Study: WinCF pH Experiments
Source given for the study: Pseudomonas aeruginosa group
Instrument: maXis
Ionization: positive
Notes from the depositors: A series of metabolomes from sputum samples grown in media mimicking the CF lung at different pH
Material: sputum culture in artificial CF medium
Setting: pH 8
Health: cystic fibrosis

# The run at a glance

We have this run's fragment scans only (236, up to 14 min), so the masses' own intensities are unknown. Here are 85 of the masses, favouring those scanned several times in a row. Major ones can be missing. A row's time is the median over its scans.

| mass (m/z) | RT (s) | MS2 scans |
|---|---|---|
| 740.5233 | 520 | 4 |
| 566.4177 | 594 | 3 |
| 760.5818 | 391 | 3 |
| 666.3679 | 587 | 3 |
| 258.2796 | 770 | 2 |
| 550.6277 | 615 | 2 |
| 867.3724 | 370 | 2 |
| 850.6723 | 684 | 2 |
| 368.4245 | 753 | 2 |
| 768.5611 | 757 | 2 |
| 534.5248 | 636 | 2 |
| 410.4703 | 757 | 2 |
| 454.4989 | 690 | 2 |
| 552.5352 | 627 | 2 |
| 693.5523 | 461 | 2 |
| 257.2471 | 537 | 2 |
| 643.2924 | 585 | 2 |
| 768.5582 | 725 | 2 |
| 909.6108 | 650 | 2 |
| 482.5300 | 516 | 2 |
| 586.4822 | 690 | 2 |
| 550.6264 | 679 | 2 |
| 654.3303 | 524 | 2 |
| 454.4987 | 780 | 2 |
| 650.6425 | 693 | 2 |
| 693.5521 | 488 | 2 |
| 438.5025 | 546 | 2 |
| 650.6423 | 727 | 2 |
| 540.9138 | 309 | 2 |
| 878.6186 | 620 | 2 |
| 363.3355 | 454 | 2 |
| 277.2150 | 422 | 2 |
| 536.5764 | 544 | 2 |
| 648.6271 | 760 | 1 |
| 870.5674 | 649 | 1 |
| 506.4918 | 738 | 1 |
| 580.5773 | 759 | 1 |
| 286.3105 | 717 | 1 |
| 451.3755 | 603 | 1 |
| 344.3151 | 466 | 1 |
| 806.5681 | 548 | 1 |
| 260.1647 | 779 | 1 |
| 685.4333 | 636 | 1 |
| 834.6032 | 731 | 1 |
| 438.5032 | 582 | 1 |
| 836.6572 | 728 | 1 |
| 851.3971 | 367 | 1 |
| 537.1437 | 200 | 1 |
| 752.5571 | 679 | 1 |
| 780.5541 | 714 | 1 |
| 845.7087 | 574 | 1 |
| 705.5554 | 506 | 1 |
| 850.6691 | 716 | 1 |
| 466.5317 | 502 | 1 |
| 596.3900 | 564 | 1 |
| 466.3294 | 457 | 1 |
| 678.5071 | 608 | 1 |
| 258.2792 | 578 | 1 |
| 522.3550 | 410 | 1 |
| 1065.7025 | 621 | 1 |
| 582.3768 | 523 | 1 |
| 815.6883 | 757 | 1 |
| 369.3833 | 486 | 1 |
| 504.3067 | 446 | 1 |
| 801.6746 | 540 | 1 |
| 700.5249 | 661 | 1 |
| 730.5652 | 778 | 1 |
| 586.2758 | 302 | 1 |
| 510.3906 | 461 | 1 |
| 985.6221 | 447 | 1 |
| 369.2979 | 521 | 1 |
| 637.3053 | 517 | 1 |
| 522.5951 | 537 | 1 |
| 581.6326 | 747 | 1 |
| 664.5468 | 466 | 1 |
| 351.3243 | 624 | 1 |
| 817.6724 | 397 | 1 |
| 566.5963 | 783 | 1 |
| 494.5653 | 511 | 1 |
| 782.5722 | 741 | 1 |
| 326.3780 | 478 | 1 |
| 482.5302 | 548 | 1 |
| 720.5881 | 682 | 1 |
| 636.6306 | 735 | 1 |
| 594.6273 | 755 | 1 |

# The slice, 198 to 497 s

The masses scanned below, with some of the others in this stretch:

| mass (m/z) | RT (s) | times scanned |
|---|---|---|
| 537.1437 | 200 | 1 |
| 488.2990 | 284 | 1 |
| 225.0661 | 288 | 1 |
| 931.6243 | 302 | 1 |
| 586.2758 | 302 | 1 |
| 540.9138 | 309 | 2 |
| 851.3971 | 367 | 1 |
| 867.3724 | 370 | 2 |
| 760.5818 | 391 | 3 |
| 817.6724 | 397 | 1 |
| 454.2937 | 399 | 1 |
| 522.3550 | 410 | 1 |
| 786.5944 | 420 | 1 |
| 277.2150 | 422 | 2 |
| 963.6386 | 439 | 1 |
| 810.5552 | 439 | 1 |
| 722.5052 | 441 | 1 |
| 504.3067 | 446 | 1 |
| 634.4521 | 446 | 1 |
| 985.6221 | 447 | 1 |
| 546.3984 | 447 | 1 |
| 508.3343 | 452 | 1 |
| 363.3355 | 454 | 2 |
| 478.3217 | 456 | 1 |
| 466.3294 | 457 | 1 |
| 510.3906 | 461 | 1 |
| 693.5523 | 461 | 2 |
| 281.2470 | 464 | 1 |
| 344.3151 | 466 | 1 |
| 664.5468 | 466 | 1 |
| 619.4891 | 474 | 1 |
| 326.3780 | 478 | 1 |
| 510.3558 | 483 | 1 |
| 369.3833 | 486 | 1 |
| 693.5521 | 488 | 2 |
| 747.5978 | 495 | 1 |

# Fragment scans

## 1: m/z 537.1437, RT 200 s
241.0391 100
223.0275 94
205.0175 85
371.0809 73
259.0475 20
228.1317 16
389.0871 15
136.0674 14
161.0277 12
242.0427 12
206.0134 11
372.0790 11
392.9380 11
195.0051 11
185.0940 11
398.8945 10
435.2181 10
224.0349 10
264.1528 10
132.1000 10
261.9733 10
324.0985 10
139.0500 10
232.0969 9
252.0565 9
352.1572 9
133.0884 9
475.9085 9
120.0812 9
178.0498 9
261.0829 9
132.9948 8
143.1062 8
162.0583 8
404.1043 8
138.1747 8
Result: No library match. No confident formula. By mass alone: 139.0500 C6H7N2O2+, 120.0812 C8H10N+.

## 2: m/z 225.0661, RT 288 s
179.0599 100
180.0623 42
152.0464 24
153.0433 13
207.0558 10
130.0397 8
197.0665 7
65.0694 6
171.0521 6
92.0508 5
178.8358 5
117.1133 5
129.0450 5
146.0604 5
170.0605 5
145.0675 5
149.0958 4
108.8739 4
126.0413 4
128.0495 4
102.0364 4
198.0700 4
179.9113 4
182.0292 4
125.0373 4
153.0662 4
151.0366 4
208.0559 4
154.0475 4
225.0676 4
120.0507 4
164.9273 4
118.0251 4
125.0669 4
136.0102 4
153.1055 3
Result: [M+H]+ of C13H8N2O2; probably phenazine-1-carboxylic acid, O=C(O)c1cccc2nc3ccccc3nc12 or a near isomer. Estimated probability 0.87. Class: Diazanaphthalenes.
Ranked candidates for C13H8N2O2 [M+H]+: phenazine-1-carboxylic acid, O=C(O)c1cccc2nc3ccccc3nc12: 0.45; not listed: 0.55
Annotated peaks: m/z 128.0495 C9H6N+ (loss of C4H3NO2); m/z 129.0450 C8H5N2+ (loss of C5H4O2); m/z 170.0605 C11H8NO+ (loss of C2HNO); m/z 179.0599 C12H7N2+ (loss of CH2O2); m/z 207.0558 C13H7N2O+ (loss of H2O); m/z 225.0676 precursor

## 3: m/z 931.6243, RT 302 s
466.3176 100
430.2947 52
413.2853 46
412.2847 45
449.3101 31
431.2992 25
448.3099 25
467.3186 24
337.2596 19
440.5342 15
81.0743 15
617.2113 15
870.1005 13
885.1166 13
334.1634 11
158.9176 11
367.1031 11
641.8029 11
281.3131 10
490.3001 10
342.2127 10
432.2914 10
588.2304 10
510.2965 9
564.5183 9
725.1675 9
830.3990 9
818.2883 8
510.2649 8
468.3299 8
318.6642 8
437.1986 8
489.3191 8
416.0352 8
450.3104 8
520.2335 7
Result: Composition C52H87N2O12+; not identified further. Estimated probability 0.99.
Annotated peaks: m/z 334.1634 C18H24NO5+; m/z 337.2596 C17H37O6+; m/z 342.2127 C14H32NO8+; m/z 367.1031 C17H19O9+; m/z 412.2847 C26H38NO3+; m/z 430.2947 C26H40NO4+; m/z 432.2914 C29H38NO2+; m/z 449.3101 C23H45O8+; m/z 466.3176 C26H44NO6+; m/z 468.3299 C26H46NO6+; m/z 490.3001 C24H44NO9+; m/z 510.2649 C33H36NO4+

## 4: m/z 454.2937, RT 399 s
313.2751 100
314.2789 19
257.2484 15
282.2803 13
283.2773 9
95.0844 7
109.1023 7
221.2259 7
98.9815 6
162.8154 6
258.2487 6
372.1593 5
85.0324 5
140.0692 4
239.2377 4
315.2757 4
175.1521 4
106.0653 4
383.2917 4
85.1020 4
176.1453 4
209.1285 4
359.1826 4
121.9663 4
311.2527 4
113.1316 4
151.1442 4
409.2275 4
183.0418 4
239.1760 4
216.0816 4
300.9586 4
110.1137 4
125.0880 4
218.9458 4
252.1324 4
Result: LPE 16:0, C21H44NO7P, [M+H]+; lysophosphatidylethanolamine by its class-specific fragments.
Annotated peaks: m/z 85.1020 C6H13+; m/z 95.0844 C7H11+; m/z 106.0653 C7H8N+; m/z 221.2259 C16H29+; m/z 239.2377 C16H31O+; m/z 257.2484 C16H33O2+; m/z 282.2803 C18H36NO+; m/z 313.2751 C19H37O3+; m/z 383.2917 C19H44O5P+ (loss of C2HNO2)

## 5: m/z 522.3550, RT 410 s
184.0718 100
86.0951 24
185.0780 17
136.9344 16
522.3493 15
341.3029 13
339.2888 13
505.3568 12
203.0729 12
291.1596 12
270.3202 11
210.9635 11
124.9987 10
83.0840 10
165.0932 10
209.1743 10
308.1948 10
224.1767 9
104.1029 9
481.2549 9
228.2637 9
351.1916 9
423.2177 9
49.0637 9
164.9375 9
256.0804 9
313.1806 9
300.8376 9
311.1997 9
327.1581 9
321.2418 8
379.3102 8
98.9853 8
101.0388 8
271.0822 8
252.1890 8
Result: Tentative composition C26H53NO7P+. Estimated probability 0.84. Class: Glycerophospholipids.
Annotated peaks: m/z 101.0388 C8H5+; m/z 124.9987 C2H6O4P+; m/z 311.1997 C14H32O5P+; m/z 327.1581 C13H28O7P+; m/z 339.2888 C21H39O3+; m/z 341.3029 C21H41O3+; m/z 351.1916 C16H32O6P+; m/z 522.3493 precursor

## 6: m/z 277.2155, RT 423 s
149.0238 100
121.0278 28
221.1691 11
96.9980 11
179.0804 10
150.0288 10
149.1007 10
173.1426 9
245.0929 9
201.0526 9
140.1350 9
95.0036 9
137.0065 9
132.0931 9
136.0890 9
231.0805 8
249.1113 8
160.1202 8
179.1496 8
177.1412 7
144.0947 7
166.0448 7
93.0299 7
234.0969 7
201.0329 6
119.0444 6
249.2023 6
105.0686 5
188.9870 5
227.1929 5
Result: Tentative composition C18H29O2+. This scan alone may not settle the call. Much of the strong signal is not assigned to this ion.

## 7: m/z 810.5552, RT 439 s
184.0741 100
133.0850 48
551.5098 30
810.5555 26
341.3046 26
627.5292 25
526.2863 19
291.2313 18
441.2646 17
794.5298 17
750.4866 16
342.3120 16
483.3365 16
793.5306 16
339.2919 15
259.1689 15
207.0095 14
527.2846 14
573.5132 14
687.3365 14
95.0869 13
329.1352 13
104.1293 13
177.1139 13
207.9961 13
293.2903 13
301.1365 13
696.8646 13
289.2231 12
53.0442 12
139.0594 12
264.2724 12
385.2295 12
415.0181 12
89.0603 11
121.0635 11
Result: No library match. No confident formula. Neutral losses: NH3 to 793.5306. By mass alone: 89.0603 C4H9O2+.

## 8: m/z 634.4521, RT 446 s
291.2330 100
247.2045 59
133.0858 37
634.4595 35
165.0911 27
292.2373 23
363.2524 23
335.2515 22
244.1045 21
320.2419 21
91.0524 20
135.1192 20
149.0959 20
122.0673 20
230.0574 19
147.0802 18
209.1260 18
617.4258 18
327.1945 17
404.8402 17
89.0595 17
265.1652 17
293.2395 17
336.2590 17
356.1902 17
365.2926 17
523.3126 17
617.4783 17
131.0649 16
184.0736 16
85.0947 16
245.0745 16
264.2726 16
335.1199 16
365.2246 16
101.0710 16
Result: Composition C33H64NO10+; not identified further. Estimated probability 1.00.
Annotated peaks: m/z 89.0595 C4H9O2+; m/z 133.0858 C6H13O3+; m/z 147.0802 C10H11O+; m/z 149.0959 C10H13O+; m/z 165.0911 C10H13O2+; m/z 230.0574 C13H10O4+•; m/z 247.2045 C17H27O+; m/z 265.1652 C12H25O6+; m/z 291.2330 C19H31O2+; m/z 320.2419 C16H34NO5+; m/z 327.1945 C21H27O3+; m/z 335.1199 C13H21NO9+•; m/z 356.1902 C14H30NO9+; m/z 365.2926 C22H39NO3+•; m/z 617.4258 C33H61O10+ (loss of NH3)

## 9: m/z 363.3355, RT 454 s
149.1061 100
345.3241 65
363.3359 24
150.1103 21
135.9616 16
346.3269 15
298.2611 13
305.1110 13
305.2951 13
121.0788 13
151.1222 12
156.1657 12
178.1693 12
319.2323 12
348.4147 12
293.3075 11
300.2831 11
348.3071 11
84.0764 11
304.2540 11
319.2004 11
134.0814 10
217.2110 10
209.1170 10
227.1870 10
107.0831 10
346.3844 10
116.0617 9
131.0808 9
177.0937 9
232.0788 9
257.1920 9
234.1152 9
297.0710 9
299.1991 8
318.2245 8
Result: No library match. Formula candidates: C23H43N2O+, score 0.83. Top candidate: [M+H]+ of C23H42N2O. Under C23H43N2O+: assigned product ions: 345.3241 C23H41N2+, 305.2951 C20H37N2+, 151.1222 C9H15N2+, 149.1061 C9H13N2+. Neutral losses: H2O to 345.3241.

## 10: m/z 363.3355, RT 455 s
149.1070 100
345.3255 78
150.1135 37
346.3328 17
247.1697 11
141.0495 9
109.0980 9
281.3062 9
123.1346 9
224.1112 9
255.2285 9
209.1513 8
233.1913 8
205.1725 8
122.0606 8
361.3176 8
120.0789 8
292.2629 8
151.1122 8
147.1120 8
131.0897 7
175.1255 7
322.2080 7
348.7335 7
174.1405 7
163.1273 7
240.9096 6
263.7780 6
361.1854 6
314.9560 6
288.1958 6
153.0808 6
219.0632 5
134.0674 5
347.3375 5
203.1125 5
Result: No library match. No confident formula. Neutral losses: H2O to 345.3255. By mass alone: 151.1122 C10H15O+, 149.1070 C9H13N2+, 147.1120 C6H15N2O2+, 122.0606 C7H8NO+.

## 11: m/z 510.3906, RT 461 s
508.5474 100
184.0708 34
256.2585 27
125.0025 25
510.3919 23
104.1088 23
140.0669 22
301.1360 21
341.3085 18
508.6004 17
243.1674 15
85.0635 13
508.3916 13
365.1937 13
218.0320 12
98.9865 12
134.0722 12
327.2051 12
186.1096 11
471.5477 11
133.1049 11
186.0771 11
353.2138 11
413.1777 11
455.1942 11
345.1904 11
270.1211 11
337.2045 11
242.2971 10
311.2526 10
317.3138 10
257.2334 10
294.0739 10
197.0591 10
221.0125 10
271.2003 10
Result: Tentative composition C26H57NO6P+. Much of the strong signal is not assigned to this ion.

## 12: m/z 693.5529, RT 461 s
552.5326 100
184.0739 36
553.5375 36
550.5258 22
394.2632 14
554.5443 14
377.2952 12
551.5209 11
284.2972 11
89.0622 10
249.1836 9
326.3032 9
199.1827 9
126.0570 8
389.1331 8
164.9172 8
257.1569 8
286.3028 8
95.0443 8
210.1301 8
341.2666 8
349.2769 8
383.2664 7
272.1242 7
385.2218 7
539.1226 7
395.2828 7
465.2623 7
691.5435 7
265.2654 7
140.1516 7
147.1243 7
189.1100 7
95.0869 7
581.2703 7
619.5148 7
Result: Tentative composition C37H78N2O7P+. Estimated probability 0.57.
Annotated peaks: m/z 184.0739 C5H15NO4P+; m/z 249.1836 C16H25O2+; m/z 272.1242 C9H23NO6P+; m/z 326.3032 C20H40NO2+; m/z 341.2666 C20H37O4+; m/z 383.2664 C17H40N2O5P+; m/z 552.5326 C35H70NO3+; m/z 619.5148 C34H72N2O5P+ (loss of C3H6O2)

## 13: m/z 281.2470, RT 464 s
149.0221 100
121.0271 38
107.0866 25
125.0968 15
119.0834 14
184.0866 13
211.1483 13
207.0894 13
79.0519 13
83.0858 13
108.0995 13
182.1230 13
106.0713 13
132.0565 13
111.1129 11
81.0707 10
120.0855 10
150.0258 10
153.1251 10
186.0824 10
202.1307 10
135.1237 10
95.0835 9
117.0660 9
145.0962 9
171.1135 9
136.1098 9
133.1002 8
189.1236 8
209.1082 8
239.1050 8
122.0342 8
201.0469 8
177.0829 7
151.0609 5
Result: Tentative composition C18H33O2+. Much of the strong signal is not assigned to this ion.

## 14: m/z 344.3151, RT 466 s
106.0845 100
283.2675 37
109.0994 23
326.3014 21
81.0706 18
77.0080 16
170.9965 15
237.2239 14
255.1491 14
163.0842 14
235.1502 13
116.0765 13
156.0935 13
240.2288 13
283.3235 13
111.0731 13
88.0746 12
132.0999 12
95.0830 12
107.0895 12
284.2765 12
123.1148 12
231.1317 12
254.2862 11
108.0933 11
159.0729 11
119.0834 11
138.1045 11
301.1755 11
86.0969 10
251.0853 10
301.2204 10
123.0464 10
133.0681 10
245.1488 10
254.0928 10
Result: Composition C20H42NO3+; not identified further. Much of the strong signal is not assigned to this ion.

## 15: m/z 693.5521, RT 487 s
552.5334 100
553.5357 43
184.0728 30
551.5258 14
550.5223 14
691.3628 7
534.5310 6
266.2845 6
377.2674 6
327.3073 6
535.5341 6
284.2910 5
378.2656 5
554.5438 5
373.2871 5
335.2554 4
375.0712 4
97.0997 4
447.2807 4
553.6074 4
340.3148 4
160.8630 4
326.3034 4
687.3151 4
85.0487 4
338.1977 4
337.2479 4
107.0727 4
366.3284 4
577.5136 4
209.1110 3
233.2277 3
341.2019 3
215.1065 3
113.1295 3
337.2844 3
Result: Tentative composition C37H78N2O7P+. Estimated probability 0.60.
Annotated peaks: m/z 184.0728 C5H15NO4P+; m/z 266.2845 C18H36N+; m/z 377.2674 C23H37O4+; m/z 552.5334 C35H70NO3+

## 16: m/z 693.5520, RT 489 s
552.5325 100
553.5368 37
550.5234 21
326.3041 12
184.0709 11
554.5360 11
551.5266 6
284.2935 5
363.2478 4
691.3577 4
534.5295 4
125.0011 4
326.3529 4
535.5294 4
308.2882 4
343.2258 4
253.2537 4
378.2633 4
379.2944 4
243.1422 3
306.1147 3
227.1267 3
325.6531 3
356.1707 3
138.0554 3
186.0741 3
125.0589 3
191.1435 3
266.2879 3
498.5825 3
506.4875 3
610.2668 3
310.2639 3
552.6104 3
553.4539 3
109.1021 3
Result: Composition C37H78N2O7P+; not identified further. Estimated probability 0.98. Class: Organic phosphoric acids and derivatives.
Annotated peaks: m/z 284.2935 C18H38NO+; m/z 326.3041 C20H40NO2+; m/z 552.5325 C35H70NO3+

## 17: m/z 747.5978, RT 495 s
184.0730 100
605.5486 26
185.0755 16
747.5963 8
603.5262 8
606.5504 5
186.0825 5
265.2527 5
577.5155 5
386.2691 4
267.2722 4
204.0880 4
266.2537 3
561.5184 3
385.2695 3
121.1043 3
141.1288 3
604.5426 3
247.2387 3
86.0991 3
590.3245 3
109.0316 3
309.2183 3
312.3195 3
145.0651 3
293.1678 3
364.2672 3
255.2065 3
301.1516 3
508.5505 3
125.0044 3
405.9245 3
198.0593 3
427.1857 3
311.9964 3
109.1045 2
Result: Tentative composition C41H84N2O7P+. Estimated probability 0.58.
Annotated peaks: m/z 184.0730 C5H15NO4P+; m/z 265.2527 C18H33O+; m/z 747.5963 precursor

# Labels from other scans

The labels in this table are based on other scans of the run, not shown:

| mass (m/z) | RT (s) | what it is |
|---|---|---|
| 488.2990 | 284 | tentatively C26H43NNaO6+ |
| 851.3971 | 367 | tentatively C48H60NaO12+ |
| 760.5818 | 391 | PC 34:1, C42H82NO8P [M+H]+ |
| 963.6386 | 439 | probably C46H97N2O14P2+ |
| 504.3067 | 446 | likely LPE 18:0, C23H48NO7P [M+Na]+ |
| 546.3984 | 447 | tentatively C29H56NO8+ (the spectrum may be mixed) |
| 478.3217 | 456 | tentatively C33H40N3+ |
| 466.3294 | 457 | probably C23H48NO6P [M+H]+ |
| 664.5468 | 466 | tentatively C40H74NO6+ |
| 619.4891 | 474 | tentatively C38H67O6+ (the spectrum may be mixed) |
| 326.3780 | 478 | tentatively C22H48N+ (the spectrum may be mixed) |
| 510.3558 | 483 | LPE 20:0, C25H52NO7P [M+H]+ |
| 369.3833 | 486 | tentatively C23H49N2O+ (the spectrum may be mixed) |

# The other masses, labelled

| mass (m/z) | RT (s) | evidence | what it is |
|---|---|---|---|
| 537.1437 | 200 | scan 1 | unknown |
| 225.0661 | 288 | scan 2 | likely phenazine-1-carboxylic acid or an isomer, C13H8N2O2 [M+H]+ |
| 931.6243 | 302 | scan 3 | C52H87N2O12+ |
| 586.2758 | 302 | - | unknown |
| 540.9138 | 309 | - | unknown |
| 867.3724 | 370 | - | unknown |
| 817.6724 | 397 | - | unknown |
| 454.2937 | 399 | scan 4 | LPE 16:0, C21H44NO7P [M+H]+ |
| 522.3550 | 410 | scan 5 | tentatively C26H53NO7P+ |
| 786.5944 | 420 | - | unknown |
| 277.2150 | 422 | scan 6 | tentatively C18H29O2+ (the spectrum may be mixed) |
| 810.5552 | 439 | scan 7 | unknown |
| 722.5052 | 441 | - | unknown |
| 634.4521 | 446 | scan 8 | C33H64NO10+ |
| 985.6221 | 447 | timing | probably [2M+Na]+ of the molecule that gives 504.3067 (likely LPE 18:0) |
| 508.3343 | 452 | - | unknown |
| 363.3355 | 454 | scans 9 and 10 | unknown |
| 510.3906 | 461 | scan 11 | tentatively C26H57NO6P+ (the spectrum may be mixed) |
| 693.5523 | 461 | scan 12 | tentatively C37H78N2O7P+ |
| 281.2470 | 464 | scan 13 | tentatively C18H33O2+ (the spectrum may be mixed) |
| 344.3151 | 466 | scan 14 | probably C20H42NO3+ (the spectrum may be mixed) |
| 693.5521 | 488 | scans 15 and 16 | tentatively C37H78N2O7P+ |
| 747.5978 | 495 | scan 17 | tentatively C41H84N2O7P+ |

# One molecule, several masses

- At 446 s, 2 masses probably come from one molecule, likely LPE 18:0 (C23H48NO7P): 504.3067 [M+Na]+ and 985.6221 [2M+Na]+.